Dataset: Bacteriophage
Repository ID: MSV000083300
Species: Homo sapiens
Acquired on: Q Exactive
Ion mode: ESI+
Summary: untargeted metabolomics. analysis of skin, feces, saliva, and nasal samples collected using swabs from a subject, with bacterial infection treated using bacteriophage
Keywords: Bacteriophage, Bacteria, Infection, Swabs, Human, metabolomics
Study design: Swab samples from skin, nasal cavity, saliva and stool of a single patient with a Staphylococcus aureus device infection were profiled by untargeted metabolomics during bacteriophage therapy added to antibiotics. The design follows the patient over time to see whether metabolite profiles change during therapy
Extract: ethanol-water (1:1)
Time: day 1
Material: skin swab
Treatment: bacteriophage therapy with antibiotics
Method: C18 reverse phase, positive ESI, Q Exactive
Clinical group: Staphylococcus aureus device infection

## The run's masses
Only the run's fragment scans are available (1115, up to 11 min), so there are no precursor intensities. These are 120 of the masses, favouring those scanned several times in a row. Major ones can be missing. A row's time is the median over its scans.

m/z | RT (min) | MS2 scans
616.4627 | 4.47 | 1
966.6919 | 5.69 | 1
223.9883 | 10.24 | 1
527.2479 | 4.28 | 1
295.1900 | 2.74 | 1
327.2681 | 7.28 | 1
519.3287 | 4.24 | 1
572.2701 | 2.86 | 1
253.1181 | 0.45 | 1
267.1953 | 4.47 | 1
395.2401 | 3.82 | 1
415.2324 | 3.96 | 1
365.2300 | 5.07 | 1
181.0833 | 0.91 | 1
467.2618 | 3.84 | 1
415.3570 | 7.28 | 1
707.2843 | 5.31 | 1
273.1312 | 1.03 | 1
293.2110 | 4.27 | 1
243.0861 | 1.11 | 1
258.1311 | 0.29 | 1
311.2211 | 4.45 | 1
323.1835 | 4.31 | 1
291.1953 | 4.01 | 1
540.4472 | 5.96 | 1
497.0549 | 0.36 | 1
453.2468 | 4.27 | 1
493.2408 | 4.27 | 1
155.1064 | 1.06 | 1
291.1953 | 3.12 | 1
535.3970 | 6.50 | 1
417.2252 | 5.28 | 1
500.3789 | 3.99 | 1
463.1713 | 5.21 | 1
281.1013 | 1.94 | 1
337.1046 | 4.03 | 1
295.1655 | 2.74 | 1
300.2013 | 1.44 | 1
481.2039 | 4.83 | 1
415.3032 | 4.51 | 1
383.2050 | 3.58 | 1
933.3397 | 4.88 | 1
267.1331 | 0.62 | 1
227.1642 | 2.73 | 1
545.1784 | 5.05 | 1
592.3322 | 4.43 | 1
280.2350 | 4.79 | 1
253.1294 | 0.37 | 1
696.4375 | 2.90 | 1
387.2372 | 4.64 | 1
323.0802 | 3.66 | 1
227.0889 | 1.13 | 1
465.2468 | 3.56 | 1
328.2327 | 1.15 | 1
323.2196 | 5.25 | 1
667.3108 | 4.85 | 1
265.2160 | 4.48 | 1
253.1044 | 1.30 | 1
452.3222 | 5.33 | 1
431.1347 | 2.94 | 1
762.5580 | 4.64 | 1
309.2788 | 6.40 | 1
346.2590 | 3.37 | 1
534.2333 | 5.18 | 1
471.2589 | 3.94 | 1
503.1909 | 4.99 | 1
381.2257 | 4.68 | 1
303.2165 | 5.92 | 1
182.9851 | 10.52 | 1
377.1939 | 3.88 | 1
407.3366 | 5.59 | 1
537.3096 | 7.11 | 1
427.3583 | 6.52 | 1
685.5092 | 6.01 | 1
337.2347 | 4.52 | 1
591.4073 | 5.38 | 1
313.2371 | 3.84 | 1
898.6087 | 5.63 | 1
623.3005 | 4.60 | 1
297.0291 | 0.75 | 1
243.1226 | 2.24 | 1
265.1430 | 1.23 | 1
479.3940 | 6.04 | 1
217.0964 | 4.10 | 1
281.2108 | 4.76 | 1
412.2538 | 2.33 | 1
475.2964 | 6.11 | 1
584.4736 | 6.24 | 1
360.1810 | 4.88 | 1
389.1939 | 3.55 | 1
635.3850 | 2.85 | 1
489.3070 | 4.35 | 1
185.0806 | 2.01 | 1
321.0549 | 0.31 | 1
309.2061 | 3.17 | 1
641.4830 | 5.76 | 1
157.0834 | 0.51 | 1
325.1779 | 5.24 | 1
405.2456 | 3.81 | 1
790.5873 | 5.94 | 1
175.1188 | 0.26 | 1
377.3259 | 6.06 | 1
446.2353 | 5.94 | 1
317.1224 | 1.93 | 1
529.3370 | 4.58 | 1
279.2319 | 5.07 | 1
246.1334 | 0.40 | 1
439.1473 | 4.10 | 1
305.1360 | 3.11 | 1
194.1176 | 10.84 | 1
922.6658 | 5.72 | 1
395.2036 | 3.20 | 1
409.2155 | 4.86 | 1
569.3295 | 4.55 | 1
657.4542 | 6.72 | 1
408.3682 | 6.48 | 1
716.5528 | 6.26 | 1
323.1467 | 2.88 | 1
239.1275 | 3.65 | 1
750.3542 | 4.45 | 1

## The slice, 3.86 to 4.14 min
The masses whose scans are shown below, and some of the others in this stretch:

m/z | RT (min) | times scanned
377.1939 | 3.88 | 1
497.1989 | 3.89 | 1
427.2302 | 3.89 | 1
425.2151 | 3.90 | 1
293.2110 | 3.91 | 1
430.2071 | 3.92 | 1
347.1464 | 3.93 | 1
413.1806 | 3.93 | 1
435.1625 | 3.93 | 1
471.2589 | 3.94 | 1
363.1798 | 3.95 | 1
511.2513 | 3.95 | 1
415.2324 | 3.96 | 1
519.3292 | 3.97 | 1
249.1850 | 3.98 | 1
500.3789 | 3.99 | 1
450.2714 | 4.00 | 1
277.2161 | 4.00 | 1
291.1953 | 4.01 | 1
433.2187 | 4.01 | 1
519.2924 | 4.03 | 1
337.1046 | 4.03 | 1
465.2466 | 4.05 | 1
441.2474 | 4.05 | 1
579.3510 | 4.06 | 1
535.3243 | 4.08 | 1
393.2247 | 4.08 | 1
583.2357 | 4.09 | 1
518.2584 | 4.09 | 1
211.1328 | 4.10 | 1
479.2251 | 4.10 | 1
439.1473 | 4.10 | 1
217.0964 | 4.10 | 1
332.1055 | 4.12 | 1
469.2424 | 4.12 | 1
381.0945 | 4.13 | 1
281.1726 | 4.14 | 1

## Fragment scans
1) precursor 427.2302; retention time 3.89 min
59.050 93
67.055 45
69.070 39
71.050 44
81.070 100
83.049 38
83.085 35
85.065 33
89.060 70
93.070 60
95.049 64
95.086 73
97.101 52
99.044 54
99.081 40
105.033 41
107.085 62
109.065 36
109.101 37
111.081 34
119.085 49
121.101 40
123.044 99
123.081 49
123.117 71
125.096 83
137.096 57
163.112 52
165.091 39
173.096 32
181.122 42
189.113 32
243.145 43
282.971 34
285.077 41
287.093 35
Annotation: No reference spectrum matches. Ranked ion formulas (unconfirmed): C26H35O3S+, score 0.34; C20H36NaO8+, score 0.19. Fragments with one fitting formula: 165.091 C10H13O2+, 163.112 C11H15O+, 137.096 C9H13O+, 125.096 C8H13O+, 123.117 C9H15+, 123.081 C8H11O+, 123.044 C7H7O2+, 121.101 C9H13+, 119.085 C9H11+, 111.081 C7H11O+, 109.101 C8H13+, 109.065 C7H9O+, 107.085 C8H11+, 99.081 C6H11O+, 99.044 C5H7O2+, 97.101 C7H13+, 95.086 C7H11+, 95.049 C6H7O+, 93.070 C7H9+, 89.060 C4H9O2+, 85.065 C5H9O+, 83.085 C6H11+, 83.049 C5H7O+, 81.070 C6H9+, 71.050 C4H7O+, 69.070 C5H9+, 67.055 C5H7+, 59.050 C3H7O+. Possible markers: 89.060 (polyethylene glycol unit).

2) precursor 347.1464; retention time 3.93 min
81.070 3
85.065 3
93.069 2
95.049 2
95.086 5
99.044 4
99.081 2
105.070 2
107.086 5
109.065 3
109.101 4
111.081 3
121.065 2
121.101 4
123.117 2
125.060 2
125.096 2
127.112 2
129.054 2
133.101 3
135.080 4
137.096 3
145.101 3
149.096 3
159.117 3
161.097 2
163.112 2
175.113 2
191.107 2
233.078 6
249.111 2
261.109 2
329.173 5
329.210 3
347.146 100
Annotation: Best ion formula, uncertain: C17H24NaO6+.
Peak formulas, by exact mass:
- 81.070 = C6H9+
- 85.065 = C5H9O+
- 93.069 = C7H9+
- 95.049 = C6H7O+
- 95.086 = C7H11+
- 99.044 = C5H7O2+
- 99.081 = C6H11O+
- 105.070 = C8H9+
- 107.086 = C8H11+
- 109.065 = C7H9O+
- 109.101 = C8H13+
- 111.081 = C7H11O+
- 121.065 = C8H9O+
- 121.101 = C9H13+
- 123.117 = C9H15+
- 125.060 = C7H9O2+
- 125.096 = C8H13O+
- 127.112 = C8H15O+
- 129.054 = C6H9O3+
- 133.101 = C10H13+
- 135.080 = C9H11O+
- 137.096 = C9H13O+
- 145.101 = C11H13+
- 149.096 = C10H13O+
- 159.117 = C12H15+
- 161.097 = C11H13O+
- 163.112 = C11H15O+
- 175.113 = C12H15O+
- 191.107 = C12H15O2+
- 233.078 = C11H14NaO4+
- 347.146 = precursor

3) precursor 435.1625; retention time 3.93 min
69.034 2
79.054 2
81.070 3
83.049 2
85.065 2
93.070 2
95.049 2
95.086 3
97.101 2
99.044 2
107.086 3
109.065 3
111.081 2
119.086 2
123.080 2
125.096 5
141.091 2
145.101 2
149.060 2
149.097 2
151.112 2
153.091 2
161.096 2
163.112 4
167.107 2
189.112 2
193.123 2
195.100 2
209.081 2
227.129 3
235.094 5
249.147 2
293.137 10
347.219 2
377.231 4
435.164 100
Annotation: Best ion formula, uncertain: C20H28NaO9+.
Peak formulas, by exact mass:
- 69.034 = C4H5O+
- 79.054 = C6H7+
- 81.070 = C6H9+
- 83.049 = C5H7O+
- 85.065 = C5H9O+
- 93.070 = C7H9+
- 95.049 = C6H7O+
- 95.086 = C7H11+
- 97.101 = C7H13+
- 99.044 = C5H7O2+
- 107.086 = C8H11+
- 109.065 = C7H9O+
- 111.081 = C7H11O+
- 119.086 = C9H11+
- 123.080 = C8H11O+
- 125.096 = C8H13O+
- 141.091 = C8H13O2+
- 145.101 = C11H13+
- 149.060 = C9H9O2+
- 149.097 = C10H13O+
- 151.112 = C10H15O+
- 153.091 = C9H13O2+
- 161.096 = C11H13O+
- 163.112 = C11H15O+
- 167.107 = C10H15O2+
- 189.112 = C9H17O4+
- 193.123 = C12H17O2+
- 195.100 = C9H16NaO3+
- 209.081 = C11H13O4+
- 235.094 = C11H16NaO4+
- 293.137 = C14H22NaO5+
- 435.164 = precursor

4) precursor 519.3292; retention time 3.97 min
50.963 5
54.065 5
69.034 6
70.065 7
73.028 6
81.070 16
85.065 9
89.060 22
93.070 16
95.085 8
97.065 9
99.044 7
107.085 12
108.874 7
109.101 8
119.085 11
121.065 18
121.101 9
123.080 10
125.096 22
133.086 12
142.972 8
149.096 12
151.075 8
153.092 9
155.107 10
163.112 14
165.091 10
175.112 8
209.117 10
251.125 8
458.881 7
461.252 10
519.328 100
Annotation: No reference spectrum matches. Formula: undetermined. Fragments with one fitting formula: 163.112 C11H15O+, 155.107 C9H15O2+, 149.096 C10H13O+, 133.086 C6H13O3+, 125.096 C8H13O+, 123.080 C8H11O+, 121.101 C9H13+, 121.065 C8H9O+, 119.085 C9H11+, 109.101 C8H13+, 107.085 C8H11+, 99.044 C5H7O2+, 97.065 C6H9O+, 95.085 C7H11+, 93.070 C7H9+, 89.060 C4H9O2+, 85.065 C5H9O+, 81.070 C6H9+, 73.028 C3H5O2+, 70.065 C4H8N+. Possible markers: 133.086 (polyethylene glycol unit), 89.060 (polyethylene glycol unit), 70.065 (proline immonium).

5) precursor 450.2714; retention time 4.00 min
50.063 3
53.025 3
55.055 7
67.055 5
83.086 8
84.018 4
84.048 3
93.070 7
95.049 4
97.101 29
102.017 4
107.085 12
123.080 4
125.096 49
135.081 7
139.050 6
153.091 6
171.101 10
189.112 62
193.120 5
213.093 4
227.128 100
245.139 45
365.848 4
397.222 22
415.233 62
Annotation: Best ion formula, uncertain: C21H40NO9+.
Peak formulas, by exact mass:
- 55.055 = C4H7+
- 67.055 = C5H7+
- 83.086 = C6H11+
- 93.070 = C7H9+
- 97.101 = C7H13+
- 107.085 = C8H11+
- 125.096 = C8H13O+
- 135.081 = C9H11O+
- 153.091 = C9H13O2+
- 171.101 = C9H15O3+
- 189.112 = C9H17O4+
- 227.128 = C12H19O4+
- 245.139 = C12H21O5+
- 397.222 = C21H33O7+
- 415.233 = C21H35O8+

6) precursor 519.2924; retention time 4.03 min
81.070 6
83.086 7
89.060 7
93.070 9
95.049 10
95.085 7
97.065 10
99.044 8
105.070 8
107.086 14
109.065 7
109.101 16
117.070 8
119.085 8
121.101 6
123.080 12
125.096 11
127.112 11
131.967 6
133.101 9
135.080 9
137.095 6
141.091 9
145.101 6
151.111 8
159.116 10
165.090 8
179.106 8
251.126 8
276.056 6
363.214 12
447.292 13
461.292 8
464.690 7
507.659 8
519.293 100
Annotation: Best ion formula, uncertain: C27H44NaO8+.
Peak formulas, by exact mass:
- 81.070 = C6H9+
- 83.086 = C6H11+
- 93.070 = C7H9+
- 95.049 = C6H7O+
- 95.085 = C7H11+
- 97.065 = C6H9O+
- 99.044 = C5H7O2+
- 105.070 = C8H9+
- 107.086 = C8H11+
- 109.065 = C7H9O+
- 109.101 = C8H13+
- 117.070 = C9H9+
- 119.085 = C9H11+
- 121.101 = C9H13+
- 123.080 = C8H11O+
- 125.096 = C8H13O+
- 127.112 = C8H15O+
- 133.101 = C10H13+
- 135.080 = C9H11O+
- 141.091 = C8H13O2+
- 145.101 = C11H13+
- 151.111 = C10H15O+
- 159.116 = C12H15+
- 165.090 = C10H13O2+
- 179.106 = C11H15O2+
- 251.126 = C12H20NaO4+
- 363.214 = C19H32NaO5+
- 519.293 = precursor

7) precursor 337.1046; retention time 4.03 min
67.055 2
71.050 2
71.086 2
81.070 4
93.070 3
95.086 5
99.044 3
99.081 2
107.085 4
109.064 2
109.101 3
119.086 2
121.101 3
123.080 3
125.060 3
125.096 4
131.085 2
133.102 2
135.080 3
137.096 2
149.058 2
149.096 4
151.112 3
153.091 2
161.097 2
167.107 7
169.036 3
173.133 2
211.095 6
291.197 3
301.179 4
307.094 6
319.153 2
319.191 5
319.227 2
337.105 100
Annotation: Best ion formula, uncertain: C18H18NaO5+.
Peak formulas, by exact mass:
- 67.055 = C5H7+
- 71.050 = C4H7O+
- 71.086 = C5H11+
- 81.070 = C6H9+
- 93.070 = C7H9+
- 95.086 = C7H11+
- 99.044 = C5H7O2+
- 99.081 = C6H11O+
- 107.085 = C8H11+
- 109.064 = C7H9O+
- 109.101 = C8H13+
- 119.086 = C9H11+
- 121.101 = C9H13+
- 123.080 = C8H11O+
- 125.060 = C7H9O2+
- 125.096 = C8H13O+
- 131.085 = C10H11+
- 133.102 = C10H13+
- 135.080 = C9H11O+
- 137.096 = C9H13O+
- 149.058 = C7H10NaO2+
- 149.096 = C10H13O+
- 151.112 = C10H15O+
- 153.091 = C9H13O2+
- 161.097 = C11H13O+
- 167.107 = C10H15O2+
- 307.094 = C17H16NaO4+
- 337.105 = precursor

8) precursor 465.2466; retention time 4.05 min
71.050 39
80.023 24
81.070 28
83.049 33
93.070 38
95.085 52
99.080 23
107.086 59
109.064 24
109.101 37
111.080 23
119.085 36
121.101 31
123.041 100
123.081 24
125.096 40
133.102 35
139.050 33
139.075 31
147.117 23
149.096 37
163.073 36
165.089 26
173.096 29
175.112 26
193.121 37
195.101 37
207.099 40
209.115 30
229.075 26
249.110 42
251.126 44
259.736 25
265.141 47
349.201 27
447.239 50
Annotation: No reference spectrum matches. Ranked ion formulas (unconfirmed): C24H34N4NaO4+, score 0.09. Fragments with one fitting formula: 149.096 C10H13O+, 147.117 C11H15+, 139.050 C6H7N2O2+, 133.102 C10H13+, 125.096 C8H13O+, 123.081 C8H11O+, 121.101 C9H13+, 119.085 C9H11+, 111.080 C7H11O+, 109.101 C8H13+, 109.064 C7H9O+, 107.086 C8H11+, 99.080 C6H11O+, 95.085 C7H11+, 93.070 C7H9+, 83.049 C5H7O+, 81.070 C6H9+, 71.050 C4H7O+.

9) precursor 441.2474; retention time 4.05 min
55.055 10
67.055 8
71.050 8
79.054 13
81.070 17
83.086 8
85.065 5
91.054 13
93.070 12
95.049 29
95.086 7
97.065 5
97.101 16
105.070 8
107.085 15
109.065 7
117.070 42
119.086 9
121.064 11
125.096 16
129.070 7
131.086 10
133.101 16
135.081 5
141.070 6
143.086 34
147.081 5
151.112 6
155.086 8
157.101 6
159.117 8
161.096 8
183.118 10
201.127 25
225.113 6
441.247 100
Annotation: Best ion formula, uncertain: C21H38NaO8+. This ion alone may not settle the call.
Peak formulas, by exact mass:
- 55.055 = C4H7+
- 67.055 = C5H7+
- 71.050 = C4H7O+
- 79.054 = C6H7+
- 81.070 = C6H9+
- 83.086 = C6H11+
- 85.065 = C5H9O+
- 91.054 = C7H7+
- 93.070 = C7H9+
- 95.049 = C6H7O+
- 95.086 = C7H11+
- 97.065 = C6H9O+
- 97.101 = C7H13+
- 105.070 = C8H9+
- 107.085 = C8H11+
- 109.065 = C7H9O+
- 117.070 = C9H9+
- 119.086 = C9H11+
- 121.064 = C8H9O+
- 125.096 = C8H13O+
- 129.070 = C10H9+
- 131.086 = C10H11+
- 133.101 = C10H13+
- 135.081 = C9H11O+
- 141.070 = C11H9+
- 143.086 = C11H11+
- 147.081 = C10H11O+
- 151.112 = C10H15O+
- 155.086 = C12H11+
- 157.101 = C12H13+
- 159.117 = C12H15+
- 161.096 = C11H13O+
- 183.118 = C14H15+
- 201.127 = C14H17O+
- 225.113 = C12H17O4+
- 441.247 = precursor

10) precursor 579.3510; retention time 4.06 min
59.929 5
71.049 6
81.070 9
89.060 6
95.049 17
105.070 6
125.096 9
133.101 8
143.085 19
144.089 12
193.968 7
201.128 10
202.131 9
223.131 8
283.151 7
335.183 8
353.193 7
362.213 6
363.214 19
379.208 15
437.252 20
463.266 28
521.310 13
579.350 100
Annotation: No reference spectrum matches. Formula: undetermined. Fragments with one fitting formula: 143.085 C11H11+, 133.101 C10H13+, 105.070 C8H9+, 95.049 C6H7O+, 89.060 C4H9O2+, 81.070 C6H9+, 71.049 C4H7O+. Possible markers: 89.060 (polyethylene glycol unit).

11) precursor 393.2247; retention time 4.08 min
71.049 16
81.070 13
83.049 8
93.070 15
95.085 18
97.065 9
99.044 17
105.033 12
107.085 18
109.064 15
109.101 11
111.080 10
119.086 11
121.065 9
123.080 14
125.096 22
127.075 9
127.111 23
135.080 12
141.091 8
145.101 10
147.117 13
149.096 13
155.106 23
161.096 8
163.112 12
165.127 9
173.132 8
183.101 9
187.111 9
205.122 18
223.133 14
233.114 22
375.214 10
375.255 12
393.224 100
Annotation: Ion C20H34NaO6+, likely [M+Na]+ of C20H34O6; structure open.
Peak formulas, by exact mass:
- 71.049 = C4H7O+
- 81.070 = C6H9+
- 83.049 = C5H7O+
- 93.070 = C7H9+
- 95.085 = C7H11+
- 97.065 = C6H9O+
- 99.044 = C5H7O2+
- 105.033 = C7H5O+
- 107.085 = C8H11+
- 109.064 = C7H9O+
- 109.101 = C8H13+
- 111.080 = C7H11O+
- 119.086 = C9H11+
- 121.065 = C8H9O+
- 123.080 = C8H11O+
- 125.096 = C8H13O+
- 127.075 = C7H11O2+
- 127.111 = C8H15O+
- 135.080 = C9H11O+
- 141.091 = C8H13O2+
- 145.101 = C11H13+
- 147.117 = C11H15+
- 149.096 = C10H13O+
- 155.106 = C9H15O2+
- 161.096 = C11H13O+
- 163.112 = C11H15O+
- 165.127 = C11H17O+
- 173.132 = C13H17+
- 183.101 = C10H15O3+
- 187.111 = C13H15O+
- 205.122 = C13H17O2+
- 223.133 = C13H19O3+
- 233.114 = C12H18NaO3+
- 375.214 = C20H32NaO5+
- 393.224 = precursor

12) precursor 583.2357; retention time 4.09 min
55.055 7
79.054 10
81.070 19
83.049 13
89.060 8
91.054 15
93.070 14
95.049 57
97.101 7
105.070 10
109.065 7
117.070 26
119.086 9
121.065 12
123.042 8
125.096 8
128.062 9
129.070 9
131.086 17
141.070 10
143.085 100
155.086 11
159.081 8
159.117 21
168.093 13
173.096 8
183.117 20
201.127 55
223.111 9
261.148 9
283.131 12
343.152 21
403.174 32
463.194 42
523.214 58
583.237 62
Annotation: Best ion formula, uncertain: C26H40NaO13+.
Peak formulas, by exact mass:
- 55.055 = C4H7+
- 79.054 = C6H7+
- 81.070 = C6H9+
- 83.049 = C5H7O+
- 89.060 = C4H9O2+
- 91.054 = C7H7+
- 93.070 = C7H9+
- 95.049 = C6H7O+
- 97.101 = C7H13+
- 105.070 = C8H9+
- 109.065 = C7H9O+
- 117.070 = C9H9+
- 119.086 = C9H11+
- 121.065 = C8H9O+
- 123.042 = C5H8NaO2+
- 125.096 = C8H13O+
- 129.070 = C10H9+
- 131.086 = C10H11+
- 141.070 = C11H9+
- 143.085 = C11H11+
- 155.086 = C12H11+
- 159.081 = C11H11O+
- 159.117 = C12H15+
- 168.093 = C13H12+•
- 173.096 = C12H13O+
- 183.117 = C14H15+
- 201.127 = C14H17O+
- 261.148 = C16H21O3+
- 283.131 = C16H20NaO3+
- 343.152 = C18H24NaO5+
- 403.174 = C20H28NaO7+
- 463.194 = C22H32NaO9+
- 523.214 = C24H36NaO11+
- 583.237 = precursor

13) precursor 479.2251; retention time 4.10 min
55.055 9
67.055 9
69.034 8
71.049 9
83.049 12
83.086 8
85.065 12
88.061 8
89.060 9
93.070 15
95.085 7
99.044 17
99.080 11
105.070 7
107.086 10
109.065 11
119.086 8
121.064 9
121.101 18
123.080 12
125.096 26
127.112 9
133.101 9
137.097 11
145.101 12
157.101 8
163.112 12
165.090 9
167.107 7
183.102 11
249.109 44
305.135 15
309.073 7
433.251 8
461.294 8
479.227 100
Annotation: Ion C23H36NaO9+, likely [M+Na]+ of C23H36O9; structure open. This scan alone may not settle the call.
Peak formulas, by exact mass:
- 55.055 = C4H7+
- 67.055 = C5H7+
- 69.034 = C4H5O+
- 71.049 = C4H7O+
- 83.049 = C5H7O+
- 83.086 = C6H11+
- 85.065 = C5H9O+
- 89.060 = C4H9O2+
- 93.070 = C7H9+
- 95.085 = C7H11+
- 99.044 = C5H7O2+
- 99.080 = C6H11O+
- 105.070 = C8H9+
- 107.086 = C8H11+
- 109.065 = C7H9O+
- 119.086 = C9H11+
- 121.064 = C8H9O+
- 121.101 = C9H13+
- 123.080 = C8H11O+
- 125.096 = C8H13O+
- 127.112 = C8H15O+
- 133.101 = C10H13+
- 137.097 = C9H13O+
- 145.101 = C11H13+
- 157.101 = C12H13+
- 163.112 = C11H15O+
- 165.090 = C10H13O2+
- 167.107 = C10H15O2+
- 183.102 = C10H15O3+
- 249.109 = C12H18NaO4+
- 305.135 = C15H22NaO5+
- 479.227 = precursor

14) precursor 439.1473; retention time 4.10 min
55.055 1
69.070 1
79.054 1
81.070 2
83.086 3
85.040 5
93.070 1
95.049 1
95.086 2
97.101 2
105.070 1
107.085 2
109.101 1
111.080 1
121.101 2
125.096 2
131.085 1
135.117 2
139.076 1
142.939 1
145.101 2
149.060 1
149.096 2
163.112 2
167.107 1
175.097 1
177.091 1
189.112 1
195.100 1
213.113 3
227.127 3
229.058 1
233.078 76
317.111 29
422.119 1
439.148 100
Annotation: Ion C21H24N2NaO7+, likely [M+Na]+ of C21H24N2O7; structure open. Class: Benzene and substituted derivatives.
Peak formulas, by exact mass:
- 85.040 = C3H5N2O+
- 233.078 = C11H14NaO4+
- 317.111 = C14H18N2NaO5+
- 439.148 = precursor

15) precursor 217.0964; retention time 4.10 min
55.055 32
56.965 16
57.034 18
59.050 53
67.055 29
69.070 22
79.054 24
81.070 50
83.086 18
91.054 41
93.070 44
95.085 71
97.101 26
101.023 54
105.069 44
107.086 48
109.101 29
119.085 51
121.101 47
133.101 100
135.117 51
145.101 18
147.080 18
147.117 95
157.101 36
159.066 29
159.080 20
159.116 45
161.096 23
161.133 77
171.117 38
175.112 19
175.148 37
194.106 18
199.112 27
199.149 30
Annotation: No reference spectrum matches. Formula: undetermined. Fragments with one fitting formula: 145.101 C11H13+, 133.101 C10H13+, 119.085 C9H11+, 109.101 C8H13+, 107.086 C8H11+, 105.069 C8H9+, 97.101 C7H13+, 95.085 C7H11+, 93.070 C7H9+, 91.054 C7H7+, 83.086 C6H11+, 81.070 C6H9+, 79.054 C6H7+, 69.070 C5H9+, 67.055 C5H7+, 59.050 C3H7O+, 57.034 C3H5O+, 55.055 C4H7+. Possible markers: 91.054 (benzyl or tropylium).

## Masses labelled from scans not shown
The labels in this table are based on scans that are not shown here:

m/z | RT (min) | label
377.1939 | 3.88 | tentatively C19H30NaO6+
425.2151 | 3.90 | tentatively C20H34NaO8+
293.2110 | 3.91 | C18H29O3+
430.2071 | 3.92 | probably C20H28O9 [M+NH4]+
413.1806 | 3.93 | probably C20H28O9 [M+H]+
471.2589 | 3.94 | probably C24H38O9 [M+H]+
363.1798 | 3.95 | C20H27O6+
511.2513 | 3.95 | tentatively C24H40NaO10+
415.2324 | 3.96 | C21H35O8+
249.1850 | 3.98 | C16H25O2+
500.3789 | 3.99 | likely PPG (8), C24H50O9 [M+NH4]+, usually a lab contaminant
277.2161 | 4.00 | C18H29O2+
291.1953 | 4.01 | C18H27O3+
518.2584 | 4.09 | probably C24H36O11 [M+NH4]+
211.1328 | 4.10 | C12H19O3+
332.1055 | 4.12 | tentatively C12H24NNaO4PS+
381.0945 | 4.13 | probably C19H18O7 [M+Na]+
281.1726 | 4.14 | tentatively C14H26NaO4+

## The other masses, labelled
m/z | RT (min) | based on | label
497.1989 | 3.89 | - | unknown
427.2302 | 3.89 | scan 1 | unknown
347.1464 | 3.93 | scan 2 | tentatively C17H24NaO6+
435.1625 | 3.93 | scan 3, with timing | probably [M+Na]+ of the molecule that gives 413.1806 (C20H28O9)
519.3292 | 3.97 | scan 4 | unknown
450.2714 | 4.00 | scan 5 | tentatively C21H40NO9+
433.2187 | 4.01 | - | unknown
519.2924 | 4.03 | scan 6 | tentatively C27H44NaO8+
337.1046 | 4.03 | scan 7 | tentatively C18H18NaO5+
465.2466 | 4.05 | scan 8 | unknown
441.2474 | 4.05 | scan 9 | tentatively C21H38NaO8+
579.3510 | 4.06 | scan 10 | unknown
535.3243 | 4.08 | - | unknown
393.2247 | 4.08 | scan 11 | probably C20H34O6 [M+Na]+
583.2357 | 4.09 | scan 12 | tentatively C26H40NaO13+
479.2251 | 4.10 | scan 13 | probably C23H36O9 [M+Na]+
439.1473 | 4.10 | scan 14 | probably C21H24N2O7 [M+Na]+
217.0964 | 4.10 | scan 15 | unknown
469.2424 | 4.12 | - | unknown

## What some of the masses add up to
- At 3.93 min, 2 masses probably come from one molecule, C20H28O9: 413.1806 [M+H]+ and 435.1625 [M+Na]+.